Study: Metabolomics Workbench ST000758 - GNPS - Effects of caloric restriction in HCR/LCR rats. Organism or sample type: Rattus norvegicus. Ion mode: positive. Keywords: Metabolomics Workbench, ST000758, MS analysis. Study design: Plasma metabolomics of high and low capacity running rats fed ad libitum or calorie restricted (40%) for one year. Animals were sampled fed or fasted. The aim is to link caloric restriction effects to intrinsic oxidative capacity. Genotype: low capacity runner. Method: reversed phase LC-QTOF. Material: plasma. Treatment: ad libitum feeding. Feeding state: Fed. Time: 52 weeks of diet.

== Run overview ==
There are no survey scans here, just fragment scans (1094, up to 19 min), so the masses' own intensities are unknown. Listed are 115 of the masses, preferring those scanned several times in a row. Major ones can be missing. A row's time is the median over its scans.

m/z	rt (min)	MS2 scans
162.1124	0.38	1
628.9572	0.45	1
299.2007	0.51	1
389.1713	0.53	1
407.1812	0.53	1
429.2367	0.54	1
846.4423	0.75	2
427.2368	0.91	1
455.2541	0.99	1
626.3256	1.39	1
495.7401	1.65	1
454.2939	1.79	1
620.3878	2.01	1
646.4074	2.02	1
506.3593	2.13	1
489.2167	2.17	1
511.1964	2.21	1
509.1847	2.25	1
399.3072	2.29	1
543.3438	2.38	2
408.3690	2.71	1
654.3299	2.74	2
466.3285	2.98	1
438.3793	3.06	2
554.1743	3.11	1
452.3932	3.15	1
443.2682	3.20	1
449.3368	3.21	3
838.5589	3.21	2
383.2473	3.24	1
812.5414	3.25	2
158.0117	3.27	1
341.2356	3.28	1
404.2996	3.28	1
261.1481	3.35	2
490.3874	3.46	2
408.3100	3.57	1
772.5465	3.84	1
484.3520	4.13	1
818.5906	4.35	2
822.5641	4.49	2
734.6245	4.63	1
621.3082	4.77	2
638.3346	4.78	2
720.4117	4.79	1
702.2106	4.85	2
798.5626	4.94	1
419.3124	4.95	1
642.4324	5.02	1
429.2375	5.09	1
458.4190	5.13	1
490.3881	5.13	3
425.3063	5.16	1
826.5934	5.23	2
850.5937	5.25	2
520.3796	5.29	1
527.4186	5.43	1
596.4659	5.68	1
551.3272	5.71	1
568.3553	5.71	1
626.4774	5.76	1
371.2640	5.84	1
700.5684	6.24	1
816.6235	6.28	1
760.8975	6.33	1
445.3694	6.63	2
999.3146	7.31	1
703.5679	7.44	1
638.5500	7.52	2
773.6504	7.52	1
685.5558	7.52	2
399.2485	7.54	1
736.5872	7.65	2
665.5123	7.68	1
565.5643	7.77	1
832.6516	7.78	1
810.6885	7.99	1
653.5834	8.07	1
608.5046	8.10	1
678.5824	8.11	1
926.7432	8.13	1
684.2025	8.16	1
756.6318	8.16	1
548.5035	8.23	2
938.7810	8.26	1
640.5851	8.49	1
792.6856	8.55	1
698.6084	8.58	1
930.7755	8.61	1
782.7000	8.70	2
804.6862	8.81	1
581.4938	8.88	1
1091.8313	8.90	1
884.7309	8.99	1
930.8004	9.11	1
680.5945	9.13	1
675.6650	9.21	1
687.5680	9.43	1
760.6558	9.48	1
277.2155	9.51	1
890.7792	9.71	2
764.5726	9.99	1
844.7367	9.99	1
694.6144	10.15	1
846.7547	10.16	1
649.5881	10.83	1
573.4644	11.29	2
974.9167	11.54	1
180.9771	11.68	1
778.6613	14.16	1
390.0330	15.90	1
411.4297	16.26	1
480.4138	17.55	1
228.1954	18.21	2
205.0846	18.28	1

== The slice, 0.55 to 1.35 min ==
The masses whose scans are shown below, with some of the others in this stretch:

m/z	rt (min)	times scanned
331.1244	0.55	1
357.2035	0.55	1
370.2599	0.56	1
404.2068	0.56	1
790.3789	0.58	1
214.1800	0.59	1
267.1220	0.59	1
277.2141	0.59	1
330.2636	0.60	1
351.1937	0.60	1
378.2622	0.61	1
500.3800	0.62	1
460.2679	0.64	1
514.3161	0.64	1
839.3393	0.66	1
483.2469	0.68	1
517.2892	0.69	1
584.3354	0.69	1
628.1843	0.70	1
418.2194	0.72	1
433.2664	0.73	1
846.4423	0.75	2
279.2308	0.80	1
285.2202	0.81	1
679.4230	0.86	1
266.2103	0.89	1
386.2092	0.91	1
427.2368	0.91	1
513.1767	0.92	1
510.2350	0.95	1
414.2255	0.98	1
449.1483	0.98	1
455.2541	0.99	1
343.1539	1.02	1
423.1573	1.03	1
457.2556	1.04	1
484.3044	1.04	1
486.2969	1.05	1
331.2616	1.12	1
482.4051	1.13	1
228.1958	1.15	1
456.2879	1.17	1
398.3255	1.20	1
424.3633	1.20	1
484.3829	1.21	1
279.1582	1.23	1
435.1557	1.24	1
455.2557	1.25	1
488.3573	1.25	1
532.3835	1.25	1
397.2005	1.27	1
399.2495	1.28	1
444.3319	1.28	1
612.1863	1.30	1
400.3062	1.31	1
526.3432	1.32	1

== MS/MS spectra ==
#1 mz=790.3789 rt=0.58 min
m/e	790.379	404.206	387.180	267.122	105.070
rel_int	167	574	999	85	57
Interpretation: Tentative composition C44H56NO12+. This ion alone may not settle the call.
Annotated peaks:
  m/z 105.070 C8H9+
  m/z 267.122 C14H19O5+
  m/z 387.180 C22H27O6+
  m/z 404.206 C22H30NO6+
  m/z 790.379 precursor

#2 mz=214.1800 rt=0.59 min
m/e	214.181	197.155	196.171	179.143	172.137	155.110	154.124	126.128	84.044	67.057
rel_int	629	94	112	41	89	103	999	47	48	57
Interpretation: Tentative composition C12H24NO2+. The call may need more than this one scan.

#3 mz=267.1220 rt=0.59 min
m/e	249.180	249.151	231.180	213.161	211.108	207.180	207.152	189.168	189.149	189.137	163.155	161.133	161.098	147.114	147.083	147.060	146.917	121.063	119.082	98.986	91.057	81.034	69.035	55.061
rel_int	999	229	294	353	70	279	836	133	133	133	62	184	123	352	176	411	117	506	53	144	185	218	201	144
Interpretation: Tentative composition C14H19O5+. A better scan would help confirm this. Some main peaks are unassigned, so the spectrum may be mixed.

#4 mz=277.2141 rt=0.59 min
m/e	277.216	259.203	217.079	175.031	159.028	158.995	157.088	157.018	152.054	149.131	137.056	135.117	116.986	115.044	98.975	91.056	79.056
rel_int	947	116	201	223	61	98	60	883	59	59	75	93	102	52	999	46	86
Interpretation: Composition C18H29O2+; not identified further. A better scan would help confirm this. Some main peaks are unassigned, so the spectrum may be mixed.

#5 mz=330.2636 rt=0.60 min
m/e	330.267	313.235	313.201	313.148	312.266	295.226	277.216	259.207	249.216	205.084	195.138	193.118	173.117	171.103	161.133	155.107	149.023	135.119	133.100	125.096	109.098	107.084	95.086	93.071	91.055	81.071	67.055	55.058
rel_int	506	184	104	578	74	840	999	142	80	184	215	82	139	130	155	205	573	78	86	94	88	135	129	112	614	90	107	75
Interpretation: C18H36NO4+; most likely C18H32O4 as [M+NH4]+. No structure assigned.
Annotated peaks:
  m/z 67.055 C5H7+
  m/z 81.071 C6H9+
  m/z 91.055 C7H7+
  m/z 93.071 C7H9+
  m/z 95.086 C7H11+
  m/z 125.096 C8H13O+
  m/z 133.100 C10H13+
  m/z 155.107 C9H15O2+
  m/z 161.133 C12H17+
  m/z 171.103 C9H15O3+
  m/z 173.117 C9H17O3+
  m/z 259.207 C18H27O+
  m/z 277.216 C18H29O2+ (loss of 2 H2O + NH3)
  m/z 295.226 C18H31O3+ (loss of H2O + NH3)
  m/z 330.267 precursor

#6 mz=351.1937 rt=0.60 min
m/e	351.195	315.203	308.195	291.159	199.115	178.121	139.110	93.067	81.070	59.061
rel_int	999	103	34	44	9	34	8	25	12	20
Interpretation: Elutes with scan 5, and together they fit one molecule, C18H32O4, as [M+NH4]+ there and [M+K]+ here. So this ion is probably C18H32KO4+.

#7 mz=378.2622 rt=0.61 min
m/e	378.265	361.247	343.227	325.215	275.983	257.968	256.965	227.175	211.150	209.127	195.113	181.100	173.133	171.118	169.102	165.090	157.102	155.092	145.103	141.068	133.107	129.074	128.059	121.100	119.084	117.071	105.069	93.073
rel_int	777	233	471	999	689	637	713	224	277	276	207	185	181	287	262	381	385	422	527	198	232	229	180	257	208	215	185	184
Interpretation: [M+NH4]+ of C22H32O4; best candidate, uncertain: Iloprost, CC#CCC(C)C(O)C=CC1C(O)CC2CC(=CCCCC(=O)O)CC21. Some main peaks are unassigned, so the spectrum may be mixed.

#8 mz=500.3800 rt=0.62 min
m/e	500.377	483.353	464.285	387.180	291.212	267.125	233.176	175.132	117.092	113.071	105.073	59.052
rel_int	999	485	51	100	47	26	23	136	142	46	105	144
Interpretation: [M+NH4]+ of C24H50O9; best candidate, uncertain: PPG (8), CC(O)COC(C)COC(C)COC(C)COC(C)COC(C)COC(C)COC(C)CO. Likely class: Organooxygen compounds. A better scan would help confirm this.
Chance of each structure for C24H50O9 [M+NH4]+:
  PPG (8), CC(O)COC(C)COC(C)COC(C)COC(C)COC(C)COC(C)COC(C)CO (0.62)
  CC(O)COC(C)COC(C)COC(C)COCC(C)OCC(C)OCC(C)OCC(C)O (0.06)
  OCCCOCCCOCCCOCCCOCCCOCCCOCCCOCCCO (0.04)
  other (0.28)
Annotated peaks:
  m/z 117.092 C6H13O2+
  m/z 233.176 C12H25O4+
  m/z 483.353 C24H51O9+ (loss of NH3)
  m/z 500.377 precursor

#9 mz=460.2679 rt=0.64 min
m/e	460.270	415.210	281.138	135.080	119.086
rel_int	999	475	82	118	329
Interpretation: Tentative composition C26H38NO6+.
Annotated peaks:
  m/z 119.086 C9H11+
  m/z 135.080 C9H11O+
  m/z 281.138 C15H21O5+
  m/z 415.210 C24H31O6+ (loss of C2H7N)
  m/z 460.270 precursor

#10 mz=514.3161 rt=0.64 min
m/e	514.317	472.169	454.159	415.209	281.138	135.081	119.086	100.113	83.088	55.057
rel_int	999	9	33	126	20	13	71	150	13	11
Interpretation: By mass alone: 135.081 C9H11O+, 119.086 C9H11+, 100.113 C6H14N+.

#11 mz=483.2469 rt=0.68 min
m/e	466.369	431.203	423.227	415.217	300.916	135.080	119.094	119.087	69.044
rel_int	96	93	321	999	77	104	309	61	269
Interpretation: Mass differences fit C2H4O2 to 423.227. By mass alone: 69.044 C3H5N2+.

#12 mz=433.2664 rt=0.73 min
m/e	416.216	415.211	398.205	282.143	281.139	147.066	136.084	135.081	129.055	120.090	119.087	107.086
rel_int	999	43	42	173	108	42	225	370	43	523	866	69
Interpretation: By mass alone: 135.081 C9H11O+, 119.087 C9H11+, 107.086 C8H11+.

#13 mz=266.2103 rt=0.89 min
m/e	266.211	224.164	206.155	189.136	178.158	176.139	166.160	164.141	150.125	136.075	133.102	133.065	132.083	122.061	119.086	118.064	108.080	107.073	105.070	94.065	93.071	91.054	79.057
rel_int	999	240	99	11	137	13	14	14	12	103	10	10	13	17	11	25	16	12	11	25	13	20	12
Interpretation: Composition C16H28NO2+; not identified further.
Annotated peaks:
  m/z 91.054 C7H7+
  m/z 93.071 C7H9+
  m/z 94.065 C6H8N+
  m/z 105.070 C8H9+
  m/z 108.080 C7H10N+
  m/z 118.064 C8H8N+
  m/z 119.086 C9H11+
  m/z 122.061 C7H8NO+
  m/z 133.065 C9H9O+
  m/z 133.102 C10H13+
  m/z 166.160 C11H20N+
  m/z 206.155 C13H20NO+ (loss of C3H8O)
  m/z 224.164 C13H22NO2+ (loss of C3H6)
  m/z 266.211 precursor

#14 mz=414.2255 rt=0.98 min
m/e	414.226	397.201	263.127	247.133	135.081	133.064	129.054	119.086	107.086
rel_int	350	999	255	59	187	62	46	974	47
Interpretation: Composition C24H32NO5+; not identified further.
Annotated peaks:
  m/z 107.086 C8H11+
  m/z 119.086 C9H11+
  m/z 129.054 C6H9O3+
  m/z 133.064 C9H9O+
  m/z 135.081 C9H11O+
  m/z 247.133 C15H19O3+
  m/z 263.127 C15H19O4+
  m/z 397.201 C24H29O5+ (loss of NH3)
  m/z 414.226 precursor

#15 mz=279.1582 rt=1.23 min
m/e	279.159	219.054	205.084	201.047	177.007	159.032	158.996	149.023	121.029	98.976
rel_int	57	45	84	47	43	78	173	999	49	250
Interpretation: Reads as calcium adduct ion (CaC10H27N2O4+).

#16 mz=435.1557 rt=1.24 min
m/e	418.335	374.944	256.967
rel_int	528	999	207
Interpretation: Tentative composition C24H28KO5+. This ion alone may not settle the call.

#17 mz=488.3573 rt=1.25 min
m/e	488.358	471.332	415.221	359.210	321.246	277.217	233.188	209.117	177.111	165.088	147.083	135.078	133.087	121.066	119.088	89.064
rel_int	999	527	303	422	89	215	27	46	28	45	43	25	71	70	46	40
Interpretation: Composition C26H50NO7+; not identified further. A better scan would help confirm this.

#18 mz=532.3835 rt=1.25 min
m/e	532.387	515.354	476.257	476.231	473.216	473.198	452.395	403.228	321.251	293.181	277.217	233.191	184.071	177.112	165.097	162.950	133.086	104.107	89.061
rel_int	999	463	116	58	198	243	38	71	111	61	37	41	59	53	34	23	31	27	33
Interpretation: Composition C28H54NO8+; not identified further. A better scan would help confirm this.

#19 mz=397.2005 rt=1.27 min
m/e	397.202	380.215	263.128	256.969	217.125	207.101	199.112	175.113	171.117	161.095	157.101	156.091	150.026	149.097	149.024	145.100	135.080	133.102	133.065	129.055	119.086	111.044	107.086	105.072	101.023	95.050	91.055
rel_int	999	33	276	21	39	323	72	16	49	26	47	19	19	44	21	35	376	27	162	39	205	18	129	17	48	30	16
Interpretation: Tentative composition C24H29O5+.
Chance of each structure for C24H30O6 [M+H-H2O]+:
  Dimethyldibenzylidene sorbitol, Cc1ccc(C2OC3COC(c4ccc(C)c(C)c4)OC3C(C(O)CO)O2)cc1C (0.10)
  Cc1cc(C)cc(C2OC3COC(c4cc(C)cc(C)c4)OC3C(C(O)CO)O2)c1 (0.03)
  other (0.87)
Annotated peaks:
  m/z 91.055 C7H7+
  m/z 95.050 C6H7O+
  m/z 101.023 C4H5O3+
  m/z 107.086 C8H11+
  m/z 111.044 C6H7O2+
  m/z 119.086 C9H11+
  m/z 129.055 C6H9O3+
  m/z 133.065 C9H9O+
  m/z 133.102 C10H13+
  m/z 135.080 C9H11O+
  m/z 145.100 C11H13+
  m/z 149.024 C8H5O3+
  m/z 149.097 C10H13O+
  m/z 157.101 C12H13+
  m/z 161.095 C11H13O+
  m/z 171.117 C13H15+
  m/z 175.113 C12H15O+
  m/z 199.112 C14H15O+
  m/z 207.101 C12H15O3+
  m/z 263.128 C15H19O4+
  m/z 397.202 precursor

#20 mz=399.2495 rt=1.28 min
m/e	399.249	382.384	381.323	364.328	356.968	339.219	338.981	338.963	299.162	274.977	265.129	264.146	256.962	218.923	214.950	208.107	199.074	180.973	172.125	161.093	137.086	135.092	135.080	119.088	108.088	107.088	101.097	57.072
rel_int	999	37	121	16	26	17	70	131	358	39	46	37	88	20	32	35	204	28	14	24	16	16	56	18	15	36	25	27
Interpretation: Tentatively Tri(butoxyethyl)phosphate, CCCCOCCOP(=O)(OCCOCCCC)OCCOCCCC or a related isomer (C18H39O7P, [M+H]+). Likely class: Organic phosphoric acids and derivatives.
Chance of each structure for C18H39O7P [M+H]+:
  Tri(butoxyethyl)phosphate, CCCCOCCOP(=O)(OCCOCCCC)OCCOCCCC (0.65)
  tris[1-(2-methylpropoxy)ethyl] phosphate, CC(C)COC(C)OP(=O)(OC(C)OCC(C)C)OC(C)OCC(C)C (0.09)
  other (0.26)
Annotated peaks:
  m/z 101.097 C6H13O+
  m/z 135.080 C9H11O+
  m/z 199.074 C6H16O5P+
  m/z 299.162 C12H28O6P+
  m/z 399.249 precursor

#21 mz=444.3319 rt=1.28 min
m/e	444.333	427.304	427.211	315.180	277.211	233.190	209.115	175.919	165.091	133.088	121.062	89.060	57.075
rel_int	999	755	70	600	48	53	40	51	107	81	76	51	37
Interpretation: [M+NH4]+ of C24H42O6, probably CC(C)(C)CC(C)(C)c1ccc(OCCOCCOCCOCCOCCO)cc1. Likely class: Benzene and substituted derivatives.
Chance of each structure for C24H42O6 [M+NH4]+:
  CC(C)(C)CC(C)(C)c1ccc(OCCOCCOCCOCCOCCO)cc1 (0.76)
  other (0.24)
Annotated peaks:
  m/z 165.091 C10H13O2+
  m/z 233.190 C16H25O+ (piece *CCOc1ccc(C(C)(C)CC(C)(C)C)cc1)
  m/z 315.180 C16H27O6+ (piece *c1ccc(OCCOCCOCCOCCOCCO)cc1)
  m/z 427.304 C24H43O6+ (loss of NH3)
  m/z 444.333 precursor

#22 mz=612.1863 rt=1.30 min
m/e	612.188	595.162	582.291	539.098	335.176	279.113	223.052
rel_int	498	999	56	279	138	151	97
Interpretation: Ranked ion formulas (unconfirmed): C22H34N3O17+, score 0.63. If C22H34N3O17+: fragments: 595.162 C22H31N2O17+, 539.098 C18H23N2O17+, 335.176 C21H23N2O2+, 279.113 C17H15N2O2+, 223.052 C13H7N2O2+. Mass differences fit NH3 to 595.162.

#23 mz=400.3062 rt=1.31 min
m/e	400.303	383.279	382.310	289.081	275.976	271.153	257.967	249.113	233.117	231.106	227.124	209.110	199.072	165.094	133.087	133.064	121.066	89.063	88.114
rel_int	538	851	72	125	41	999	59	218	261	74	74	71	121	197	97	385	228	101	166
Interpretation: Ranked ion formulas (unconfirmed): C22H42NO5+, score 0.61. If C22H42NO5+: assigned product ions: 383.279 C22H39O5+, 271.153 C14H23O5+, 133.064 C9H9O+. Mass differences fit NH3 to 383.279.

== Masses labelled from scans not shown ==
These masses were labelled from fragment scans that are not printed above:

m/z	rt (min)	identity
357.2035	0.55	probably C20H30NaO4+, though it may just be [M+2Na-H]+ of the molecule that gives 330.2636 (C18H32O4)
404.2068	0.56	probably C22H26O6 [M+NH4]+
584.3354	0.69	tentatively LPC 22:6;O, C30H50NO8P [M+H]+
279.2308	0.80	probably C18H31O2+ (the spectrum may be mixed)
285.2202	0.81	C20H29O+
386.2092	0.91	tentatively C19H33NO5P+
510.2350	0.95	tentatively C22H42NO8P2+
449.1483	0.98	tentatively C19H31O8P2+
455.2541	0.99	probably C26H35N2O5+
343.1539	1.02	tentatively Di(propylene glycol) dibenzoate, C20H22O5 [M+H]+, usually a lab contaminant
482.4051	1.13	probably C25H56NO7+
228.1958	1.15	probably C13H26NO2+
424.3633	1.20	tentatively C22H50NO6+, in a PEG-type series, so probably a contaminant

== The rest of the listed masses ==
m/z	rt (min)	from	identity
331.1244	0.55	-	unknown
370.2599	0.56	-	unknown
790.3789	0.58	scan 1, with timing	probably [2M+NH4]+ of the molecule that gives 404.2068 (C22H26O6)
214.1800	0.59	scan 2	tentatively C12H24NO2+
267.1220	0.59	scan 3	tentatively C14H19O5+ (the spectrum may be mixed)
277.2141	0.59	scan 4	probably C18H29O2+ (the spectrum may be mixed)
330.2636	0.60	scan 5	probably C18H32O4 [M+NH4]+
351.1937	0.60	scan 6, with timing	probably [M+K]+ of the molecule that gives 330.2636 (C18H32O4)
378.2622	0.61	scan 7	tentatively Iloprost, C22H32O4 [M+NH4]+ (the spectrum may be mixed)
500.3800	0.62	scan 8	tentatively PPG (8), C24H50O9 [M+NH4]+, usually a lab contaminant
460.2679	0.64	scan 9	tentatively C26H38NO6+
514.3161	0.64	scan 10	unknown
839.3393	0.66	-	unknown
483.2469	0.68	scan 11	unknown
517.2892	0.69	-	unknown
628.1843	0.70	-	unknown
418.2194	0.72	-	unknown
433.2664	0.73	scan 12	unknown
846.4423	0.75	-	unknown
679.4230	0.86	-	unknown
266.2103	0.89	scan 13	C16H28NO2+
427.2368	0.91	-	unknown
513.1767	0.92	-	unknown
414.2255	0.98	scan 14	C24H32NO5+
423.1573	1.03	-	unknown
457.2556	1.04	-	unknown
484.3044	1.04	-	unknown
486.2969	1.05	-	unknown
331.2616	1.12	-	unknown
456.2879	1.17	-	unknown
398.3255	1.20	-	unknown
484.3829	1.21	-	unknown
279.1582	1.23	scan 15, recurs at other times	probably a calcium adduct ion (perhaps background, or a peak's tail)
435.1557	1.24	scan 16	tentatively C24H28KO5+
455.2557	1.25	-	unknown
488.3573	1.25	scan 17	probably C26H50NO7+
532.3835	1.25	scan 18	probably C28H54NO8+
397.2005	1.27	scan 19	tentatively C24H29O5+
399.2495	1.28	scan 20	tentatively Tri(butoxyethyl)phosphate or an isomer, C18H39O7P [M+H]+, usually a lab contaminant
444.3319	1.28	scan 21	likely CC(C)(C)CC(C)(C)c1ccc(OCCOCCOCCOCCOCCO)cc1, C24H42O6 [M+NH4]+, usually a lab contaminant
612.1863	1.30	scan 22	unknown
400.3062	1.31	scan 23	unknown
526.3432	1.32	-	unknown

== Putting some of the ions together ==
- At 0.56 min, 2 masses probably come from one molecule, C22H26O6: 404.2068 [M+NH4]+ and 790.3789 [2M+NH4]+.
- At 0.60 min, 2 masses probably come from one molecule, C18H32O4: 330.2636 [M+NH4]+ and 351.1937 [M+K]+.